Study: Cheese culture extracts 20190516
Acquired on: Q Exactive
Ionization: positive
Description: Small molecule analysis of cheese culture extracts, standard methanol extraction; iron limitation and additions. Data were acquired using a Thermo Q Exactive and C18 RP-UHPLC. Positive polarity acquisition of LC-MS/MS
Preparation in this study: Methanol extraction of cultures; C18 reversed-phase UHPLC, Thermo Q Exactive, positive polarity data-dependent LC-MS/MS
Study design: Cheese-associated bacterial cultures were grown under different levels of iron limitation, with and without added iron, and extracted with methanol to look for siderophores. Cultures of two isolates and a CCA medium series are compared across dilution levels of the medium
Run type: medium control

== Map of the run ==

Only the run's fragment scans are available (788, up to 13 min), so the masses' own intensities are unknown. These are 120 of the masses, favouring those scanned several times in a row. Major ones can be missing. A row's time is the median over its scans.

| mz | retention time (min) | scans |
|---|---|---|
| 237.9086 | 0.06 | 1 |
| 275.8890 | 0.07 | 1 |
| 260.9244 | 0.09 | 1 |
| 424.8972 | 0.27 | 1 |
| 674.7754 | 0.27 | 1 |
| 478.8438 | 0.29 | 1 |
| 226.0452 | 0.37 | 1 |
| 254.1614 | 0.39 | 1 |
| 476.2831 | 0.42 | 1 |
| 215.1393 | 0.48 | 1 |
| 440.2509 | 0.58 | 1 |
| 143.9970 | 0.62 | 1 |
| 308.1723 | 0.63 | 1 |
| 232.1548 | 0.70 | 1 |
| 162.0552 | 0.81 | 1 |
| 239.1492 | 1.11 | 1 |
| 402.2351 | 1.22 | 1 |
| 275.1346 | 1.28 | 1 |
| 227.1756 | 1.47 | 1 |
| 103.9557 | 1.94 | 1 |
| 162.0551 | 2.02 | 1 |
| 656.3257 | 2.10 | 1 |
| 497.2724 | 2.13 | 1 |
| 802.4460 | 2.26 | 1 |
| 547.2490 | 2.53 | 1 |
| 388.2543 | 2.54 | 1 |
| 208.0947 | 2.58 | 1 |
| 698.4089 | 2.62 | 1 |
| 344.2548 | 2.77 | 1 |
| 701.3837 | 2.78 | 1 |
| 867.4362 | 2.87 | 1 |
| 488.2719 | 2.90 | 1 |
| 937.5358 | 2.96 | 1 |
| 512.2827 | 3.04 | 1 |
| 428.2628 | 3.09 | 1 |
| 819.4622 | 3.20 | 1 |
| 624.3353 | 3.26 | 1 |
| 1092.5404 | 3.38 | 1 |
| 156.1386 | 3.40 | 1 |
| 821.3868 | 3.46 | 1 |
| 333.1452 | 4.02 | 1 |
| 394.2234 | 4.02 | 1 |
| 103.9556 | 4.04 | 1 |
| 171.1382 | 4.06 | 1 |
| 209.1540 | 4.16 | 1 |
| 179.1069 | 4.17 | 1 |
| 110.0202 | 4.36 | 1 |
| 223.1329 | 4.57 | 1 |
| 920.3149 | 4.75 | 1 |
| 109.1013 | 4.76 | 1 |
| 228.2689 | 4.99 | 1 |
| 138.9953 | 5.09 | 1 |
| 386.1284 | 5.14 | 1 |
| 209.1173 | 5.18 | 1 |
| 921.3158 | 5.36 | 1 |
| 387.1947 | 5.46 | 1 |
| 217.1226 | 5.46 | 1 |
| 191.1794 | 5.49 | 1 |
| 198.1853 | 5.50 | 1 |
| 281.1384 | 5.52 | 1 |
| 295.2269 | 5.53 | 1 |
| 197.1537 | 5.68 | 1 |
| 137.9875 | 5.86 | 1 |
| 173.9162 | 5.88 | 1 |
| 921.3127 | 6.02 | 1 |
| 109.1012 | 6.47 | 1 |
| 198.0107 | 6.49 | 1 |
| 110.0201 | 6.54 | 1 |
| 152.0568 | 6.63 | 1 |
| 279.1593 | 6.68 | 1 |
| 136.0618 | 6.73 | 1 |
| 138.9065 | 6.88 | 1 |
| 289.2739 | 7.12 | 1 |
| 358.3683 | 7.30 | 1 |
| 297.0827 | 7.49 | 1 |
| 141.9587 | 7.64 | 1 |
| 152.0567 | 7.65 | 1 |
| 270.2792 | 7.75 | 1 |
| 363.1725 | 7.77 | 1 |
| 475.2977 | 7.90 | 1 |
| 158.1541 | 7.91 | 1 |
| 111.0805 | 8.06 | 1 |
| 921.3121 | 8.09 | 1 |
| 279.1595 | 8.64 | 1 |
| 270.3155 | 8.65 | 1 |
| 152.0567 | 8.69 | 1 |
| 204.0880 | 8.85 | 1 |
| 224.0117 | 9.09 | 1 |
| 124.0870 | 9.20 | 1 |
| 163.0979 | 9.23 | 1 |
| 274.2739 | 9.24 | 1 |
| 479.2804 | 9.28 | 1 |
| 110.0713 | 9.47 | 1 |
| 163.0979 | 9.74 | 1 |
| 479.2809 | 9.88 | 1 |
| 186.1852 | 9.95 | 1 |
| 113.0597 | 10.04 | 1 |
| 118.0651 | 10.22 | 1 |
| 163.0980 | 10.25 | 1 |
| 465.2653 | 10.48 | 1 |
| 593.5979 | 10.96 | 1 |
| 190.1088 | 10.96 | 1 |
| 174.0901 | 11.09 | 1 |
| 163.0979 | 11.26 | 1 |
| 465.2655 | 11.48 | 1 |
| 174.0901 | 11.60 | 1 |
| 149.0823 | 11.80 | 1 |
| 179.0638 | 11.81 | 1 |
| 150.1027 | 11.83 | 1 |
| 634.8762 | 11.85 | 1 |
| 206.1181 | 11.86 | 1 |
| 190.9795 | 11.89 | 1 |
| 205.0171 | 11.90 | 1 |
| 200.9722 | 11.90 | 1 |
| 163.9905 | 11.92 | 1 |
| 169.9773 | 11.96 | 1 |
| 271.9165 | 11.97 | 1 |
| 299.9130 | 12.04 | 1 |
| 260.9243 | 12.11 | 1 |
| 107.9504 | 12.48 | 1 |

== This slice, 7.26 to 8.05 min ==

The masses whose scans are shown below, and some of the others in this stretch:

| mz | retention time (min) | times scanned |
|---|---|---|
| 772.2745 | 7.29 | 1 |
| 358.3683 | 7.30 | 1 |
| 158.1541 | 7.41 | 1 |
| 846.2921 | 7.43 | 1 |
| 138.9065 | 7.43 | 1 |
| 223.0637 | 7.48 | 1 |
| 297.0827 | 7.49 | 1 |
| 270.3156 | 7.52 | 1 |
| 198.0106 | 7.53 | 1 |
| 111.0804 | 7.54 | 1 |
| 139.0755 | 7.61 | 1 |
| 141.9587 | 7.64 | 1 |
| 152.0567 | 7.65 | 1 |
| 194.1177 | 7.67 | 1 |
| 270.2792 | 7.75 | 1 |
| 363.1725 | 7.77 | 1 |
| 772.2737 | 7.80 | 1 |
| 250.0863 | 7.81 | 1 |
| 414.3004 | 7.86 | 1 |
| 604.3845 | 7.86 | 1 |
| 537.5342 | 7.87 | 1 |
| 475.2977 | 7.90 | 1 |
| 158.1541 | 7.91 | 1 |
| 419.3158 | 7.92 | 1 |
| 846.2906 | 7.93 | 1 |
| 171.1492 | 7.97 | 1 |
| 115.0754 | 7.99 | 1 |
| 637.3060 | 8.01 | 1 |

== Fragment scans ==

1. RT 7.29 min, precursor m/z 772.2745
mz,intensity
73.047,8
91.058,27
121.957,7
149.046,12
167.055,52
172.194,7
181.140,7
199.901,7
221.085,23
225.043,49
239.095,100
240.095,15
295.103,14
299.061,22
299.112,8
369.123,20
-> Reads as siloxane background ion.

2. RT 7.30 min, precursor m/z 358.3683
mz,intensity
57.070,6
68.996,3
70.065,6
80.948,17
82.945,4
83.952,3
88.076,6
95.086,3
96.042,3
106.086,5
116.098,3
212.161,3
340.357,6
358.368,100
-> Ion formula probably C22H48NO2+.

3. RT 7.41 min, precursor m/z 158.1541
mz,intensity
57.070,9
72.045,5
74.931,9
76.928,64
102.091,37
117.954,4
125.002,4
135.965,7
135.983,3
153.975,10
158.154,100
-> C9H20NO+; most likely C9H19NO as [M+H]+. No structure assigned.

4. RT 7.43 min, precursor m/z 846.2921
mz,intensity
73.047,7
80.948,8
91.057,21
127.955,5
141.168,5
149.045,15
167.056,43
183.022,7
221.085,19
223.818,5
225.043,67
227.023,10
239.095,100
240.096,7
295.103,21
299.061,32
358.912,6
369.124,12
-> Reads as siloxane background ion.

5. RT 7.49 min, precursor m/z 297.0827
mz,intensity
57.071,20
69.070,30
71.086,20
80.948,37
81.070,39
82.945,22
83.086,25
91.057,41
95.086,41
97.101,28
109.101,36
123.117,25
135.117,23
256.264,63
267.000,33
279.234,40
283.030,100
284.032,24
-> Reads as metal adduct ion.

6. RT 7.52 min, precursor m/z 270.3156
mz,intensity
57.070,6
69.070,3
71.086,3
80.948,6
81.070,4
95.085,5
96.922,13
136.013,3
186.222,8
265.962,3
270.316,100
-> The ion is C18H40N+.

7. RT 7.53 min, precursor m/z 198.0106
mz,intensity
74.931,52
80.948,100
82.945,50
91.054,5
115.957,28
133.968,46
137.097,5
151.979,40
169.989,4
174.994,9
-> Reads as inorganic or metal-containing ion.

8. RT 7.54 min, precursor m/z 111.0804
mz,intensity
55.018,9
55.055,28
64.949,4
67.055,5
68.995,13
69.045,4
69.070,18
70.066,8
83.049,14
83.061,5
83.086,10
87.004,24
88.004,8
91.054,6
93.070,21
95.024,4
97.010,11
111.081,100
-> Precursor loses H2O to 93.070, CO to 83.086, C2H4 to 83.049, C2H2O to 69.070. Low-mass fragments fit 93.070 C7H9+, 83.086 C6H11+, 83.061 C4H7N2+, 83.049 C5H7O+, 70.066 C4H8N+, 69.070 C5H9+, 69.045 C3H5N2+, 67.055 C5H7+, 55.055 C4H7+, 55.018 C3H3O+.

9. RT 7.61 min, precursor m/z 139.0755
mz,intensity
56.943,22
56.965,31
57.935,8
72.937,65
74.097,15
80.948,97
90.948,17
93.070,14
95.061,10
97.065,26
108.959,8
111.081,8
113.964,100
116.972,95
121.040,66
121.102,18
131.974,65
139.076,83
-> C8H11O2+; most likely C8H10O2 as [M+H]+. No structure assigned. Some main peaks are unassigned, so the spectrum may be mixed.

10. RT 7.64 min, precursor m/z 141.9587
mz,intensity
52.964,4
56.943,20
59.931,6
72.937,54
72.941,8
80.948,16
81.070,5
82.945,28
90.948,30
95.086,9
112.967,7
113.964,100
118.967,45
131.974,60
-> Reads as inorganic or metal-containing ion.

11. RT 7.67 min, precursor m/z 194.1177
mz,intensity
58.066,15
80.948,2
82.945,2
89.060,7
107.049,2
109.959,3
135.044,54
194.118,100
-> C11H16NO2+; most likely C11H16NO2 as [M]+. No structure assigned.
Ranked candidates for C11H16NO2 [M]+:
  54% (4-carboxyphenyl)methyl-trimethylazanium, C[N+](C)(C)Cc1ccc(C(=O)O)cc1
  6% (3-carboxyphenyl)methyl-trimethylazanium, C[N+](C)(C)Cc1cccc(C(=O)O)c1
  40% other
Annotated peaks:
  58.066: C3H8N+
  107.049: C7H7O+
  135.044: C8H7O2+
  194.118: C11H16NO2+ (precursor)

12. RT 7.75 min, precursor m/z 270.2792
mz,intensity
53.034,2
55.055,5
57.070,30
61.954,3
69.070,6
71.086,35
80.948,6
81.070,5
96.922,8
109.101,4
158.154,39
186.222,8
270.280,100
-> C17H36NO+; most likely C17H35NO as [M+H]+. No structure assigned.
Ranked candidates for C17H35NO [M+H]+:
  28% N,N-bis(2-ethylhexyl)formamide, CCCCC(CC)CN(C=O)CC(CC)CCCC
  6% N,N-dioctylformamide, CCCCCCCCN(C=O)CCCCCCCC
  4% N-octylnonanamide, CCCCCCCCNC(=O)CCCCCCCC
  62% other
Annotated peaks:
  55.055: C4H7+
  57.070: C4H9+
  69.070: C5H9+
  71.086: C5H11+
  81.070: C6H9+
  109.101: C8H13+
  158.154: C9H20NO+
  186.222: C12H28N+
  270.280: C17H36NO+ (precursor)

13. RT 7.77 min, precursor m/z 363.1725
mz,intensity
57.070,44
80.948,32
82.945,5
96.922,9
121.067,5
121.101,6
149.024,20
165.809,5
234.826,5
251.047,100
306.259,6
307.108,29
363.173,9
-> C20H28O4P+; most likely C20H27O4P as [M+H]+. No structure assigned. Class: Organic phosphoric acids and derivatives.
Ranked candidates for C20H27O4P [M+H]+:
  46% bis(4-tert-butylphenyl) hydrogen phosphate, CC(C)(C)c1ccc(OP(=O)(O)Oc2ccc(C(C)(C)C)cc2)cc1
  5% bis(2-tert-butylphenyl) hydrogen phosphate, CC(C)(C)c1ccccc1OP(=O)(O)Oc1ccccc1C(C)(C)C
  49% other
Annotated peaks:
  57.070: C4H9+
  121.101: C9H13+
  251.047: C12H12O4P+
  363.173: C20H28O4P+ (precursor)

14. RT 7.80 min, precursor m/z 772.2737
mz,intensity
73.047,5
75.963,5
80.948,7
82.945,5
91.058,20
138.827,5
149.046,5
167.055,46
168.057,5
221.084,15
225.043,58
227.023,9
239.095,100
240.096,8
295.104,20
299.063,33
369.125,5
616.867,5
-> Reads as siloxane background ion.

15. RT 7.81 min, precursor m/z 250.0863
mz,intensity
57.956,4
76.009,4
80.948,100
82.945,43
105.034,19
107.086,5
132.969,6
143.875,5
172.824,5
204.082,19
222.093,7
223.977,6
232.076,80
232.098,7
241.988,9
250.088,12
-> C16H12NO2+; most likely C16H11NO2 as [M+H]+. No structure assigned. Some main peaks are unassigned, so the spectrum may be mixed.

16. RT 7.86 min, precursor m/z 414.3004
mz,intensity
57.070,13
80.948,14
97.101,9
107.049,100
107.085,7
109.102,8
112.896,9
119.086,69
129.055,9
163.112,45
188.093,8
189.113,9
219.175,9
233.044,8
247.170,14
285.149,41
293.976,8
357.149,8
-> Ion formula probably C26H40NO3+.
Annotated peaks:
  57.070: C4H9+
  97.101: C7H13+
  107.049: C7H7O+
  107.085: C8H11+
  109.102: C8H13+
  119.086: C9H11+
  129.055: C6H9O3+
  163.112: C11H15O+
  219.175: C15H23O+
  247.170: C16H23O2+
  285.149: C18H21O3+

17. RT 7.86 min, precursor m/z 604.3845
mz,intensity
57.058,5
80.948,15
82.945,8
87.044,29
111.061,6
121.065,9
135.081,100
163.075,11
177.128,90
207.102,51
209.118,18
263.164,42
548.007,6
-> C34H54NO8+; most likely C34H50O8 as [M+NH4]+. No structure assigned. Class: Benzene and substituted derivatives.
Annotated peaks:
  87.044: C4H7O2+
  121.065: C8H9O+
  135.081: C9H11O+
  163.075: C10H11O2+
  177.128: C12H17O+
  207.102: C12H15O3+
  209.118: C12H17O3+
  263.164: C16H23O3+

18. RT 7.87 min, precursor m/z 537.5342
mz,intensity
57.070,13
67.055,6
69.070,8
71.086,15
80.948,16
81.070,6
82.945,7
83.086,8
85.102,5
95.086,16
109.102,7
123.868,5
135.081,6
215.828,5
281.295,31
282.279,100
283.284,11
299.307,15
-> Low-mass fragments fit 135.081 C9H11O+, 109.102 C8H13+, 95.086 C7H11+, 85.102 C6H13+, 83.086 C6H11+, 81.070 C6H9+, 71.086 C5H11+, 69.070 C5H9+, 67.055 C5H7+, 57.070 C4H9+. Formula candidates: C34H69N2O2+, score 0.18.

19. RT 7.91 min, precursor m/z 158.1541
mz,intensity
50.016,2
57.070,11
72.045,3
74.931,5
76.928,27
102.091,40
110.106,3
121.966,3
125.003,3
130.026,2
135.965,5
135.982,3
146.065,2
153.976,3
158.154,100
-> C9H20NO+; most likely C9H19NO as [M+H]+. No structure assigned.
Ranked candidates for C9H19NO [M+H]+:
  36% N,N-dibutylformamide, CCCCN(C=O)CCCC
  9% N-tert-butyl-2,2-dimethylpropanamide, CC(C)(C)NC(=O)C(C)(C)C
  55% other
Annotated peaks:
  57.070: C4H9+
  72.045: C3H6NO+
  102.091: C5H12NO+
  158.154: C9H20NO+ (precursor)

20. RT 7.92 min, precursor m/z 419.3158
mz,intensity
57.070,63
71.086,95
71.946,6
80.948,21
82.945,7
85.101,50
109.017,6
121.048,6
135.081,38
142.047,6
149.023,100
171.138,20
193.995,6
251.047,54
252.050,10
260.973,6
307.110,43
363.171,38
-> C26H43O4+; most likely C26H42O4 as [M+H]+. No structure assigned. Class: Benzene and substituted derivatives.
Annotated peaks:
  57.070: C4H9+
  71.086: C5H11+
  85.101: C6H13+
  135.081: C9H11O+
  149.023: C8H5O3+
  171.138: C10H19O2+

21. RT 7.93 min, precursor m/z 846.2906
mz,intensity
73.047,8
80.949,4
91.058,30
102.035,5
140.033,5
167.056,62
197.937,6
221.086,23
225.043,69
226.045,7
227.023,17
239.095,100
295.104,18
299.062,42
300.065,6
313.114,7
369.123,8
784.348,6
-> Reads as siloxane background ion.

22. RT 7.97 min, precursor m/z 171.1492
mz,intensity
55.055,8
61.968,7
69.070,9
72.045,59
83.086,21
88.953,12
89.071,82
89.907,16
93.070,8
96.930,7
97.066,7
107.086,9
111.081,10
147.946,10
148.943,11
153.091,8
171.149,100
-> Tentatively 3-Cyclohexyl-1,1-dimethylurea, CN(C)C(=O)NC1CCCCC1 or a related isomer (C9H18N2O, [M+H]+).
Ranked candidates for C9H18N2O [M+H]+:
  31% 3-Cyclohexyl-1,1-dimethylurea, CN(C)C(=O)NC1CCCCC1
  69% other
Annotated peaks:
  55.055: C4H7+
  69.070: C5H9+
  72.045: C3H6NO+
  83.086: C6H11+
  89.071: C3H9N2O+
  93.070: C7H9+
  97.066: C6H9O+
  107.086: C8H11+
  111.081: C7H11O+
  171.149: C9H19N2O+ (precursor)

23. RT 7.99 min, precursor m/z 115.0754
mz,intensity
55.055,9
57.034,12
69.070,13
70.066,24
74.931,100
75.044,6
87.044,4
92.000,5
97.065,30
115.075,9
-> Precursor loses H2O to 97.065, CH2O2 to 69.070. Low-mass fragments fit 97.065 C6H9O+, 75.044 C3H7O2+, 70.066 C4H8N+, 69.070 C5H9+, 57.034 C3H5O+, 55.055 C4H7+.

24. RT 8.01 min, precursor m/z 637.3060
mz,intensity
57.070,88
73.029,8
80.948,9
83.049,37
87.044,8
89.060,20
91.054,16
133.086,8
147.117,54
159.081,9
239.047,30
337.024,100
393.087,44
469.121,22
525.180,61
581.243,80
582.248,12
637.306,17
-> Ion formula probably C33H51O8P2+.
Ranked candidates for C33H50O8P2 [M+H]+:
  49% CC(C)(C)c1ccc(OP2(=O)OCC3(CO2)COP(=O)(Oc2ccc(C(C)(C)C)cc2C(C)(C)C)OC3)c(C(C)(C)C)c1
  51% other
Annotated peaks:
  57.070: C4H9+
  73.029: C3H5O2+
  83.049: C5H7O+
  87.044: C4H7O2+
  91.054: C7H7+
  147.117: C11H15+
  159.081: C11H11O+
  239.047: C11H12O4P+
  337.024: C11H15O8P2+
  393.087: C15H23O8P2+
  525.180: C25H35O8P2+
  581.243: C29H43O8P2+
  637.306: C33H51O8P2+ (precursor)

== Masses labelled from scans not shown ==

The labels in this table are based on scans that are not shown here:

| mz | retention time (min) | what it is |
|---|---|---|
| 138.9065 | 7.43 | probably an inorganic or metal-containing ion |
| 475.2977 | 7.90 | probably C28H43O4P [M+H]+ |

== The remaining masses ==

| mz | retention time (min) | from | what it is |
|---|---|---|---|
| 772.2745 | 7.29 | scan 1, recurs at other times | probably a siloxane background ion (perhaps background, or a peak's tail) |
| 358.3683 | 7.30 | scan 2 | tentatively C22H48NO2+ |
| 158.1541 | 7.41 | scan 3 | probably C9H19NO [M+H]+ |
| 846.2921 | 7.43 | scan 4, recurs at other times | probably a siloxane background ion (perhaps background, or a peak's tail) |
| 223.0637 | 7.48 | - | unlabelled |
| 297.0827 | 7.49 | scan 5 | probably a metal adduct ion |
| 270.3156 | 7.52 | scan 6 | probably C18H40N+ |
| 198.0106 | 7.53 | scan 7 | probably an inorganic or metal-containing ion |
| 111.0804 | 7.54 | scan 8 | unlabelled |
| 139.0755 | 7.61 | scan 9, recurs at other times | probably C8H10O2 [M+H]+ (the spectrum may be mixed) (perhaps background, or a peak's tail) |
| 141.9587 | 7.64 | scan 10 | probably an inorganic or metal-containing ion |
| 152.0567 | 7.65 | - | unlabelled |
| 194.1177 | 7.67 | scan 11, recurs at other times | probably C11H16NO2 [M]+ (perhaps background, or a peak's tail) |
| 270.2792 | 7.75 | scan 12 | probably C17H35NO [M+H]+ |
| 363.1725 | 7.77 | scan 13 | probably C20H27O4P [M+H]+ |
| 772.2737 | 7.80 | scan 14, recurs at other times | probably a siloxane background ion (perhaps background, or a peak's tail) |
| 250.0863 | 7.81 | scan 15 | probably C16H11NO2 [M+H]+ (the spectrum may be mixed) |
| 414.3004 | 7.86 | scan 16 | tentatively C26H40NO3+ |
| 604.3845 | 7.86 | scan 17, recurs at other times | probably C34H50O8 [M+NH4]+ (perhaps background, or a peak's tail) |
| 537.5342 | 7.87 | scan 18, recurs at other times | unlabelled (perhaps background, or a peak's tail) |
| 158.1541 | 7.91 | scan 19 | probably C9H19NO [M+H]+ |
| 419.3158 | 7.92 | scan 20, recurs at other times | probably C26H42O4 [M+H]+ (perhaps background, or a peak's tail) |
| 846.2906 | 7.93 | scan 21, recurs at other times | probably a siloxane background ion (perhaps background, or a peak's tail) |
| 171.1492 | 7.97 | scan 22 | tentatively 3-Cyclohexyl-1,1-dimethylurea or an isomer, C9H18N2O [M+H]+ |
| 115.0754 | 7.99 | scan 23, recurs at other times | unlabelled (perhaps background, or a peak's tail) |
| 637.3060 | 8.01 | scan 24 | tentatively C33H51O8P2+ |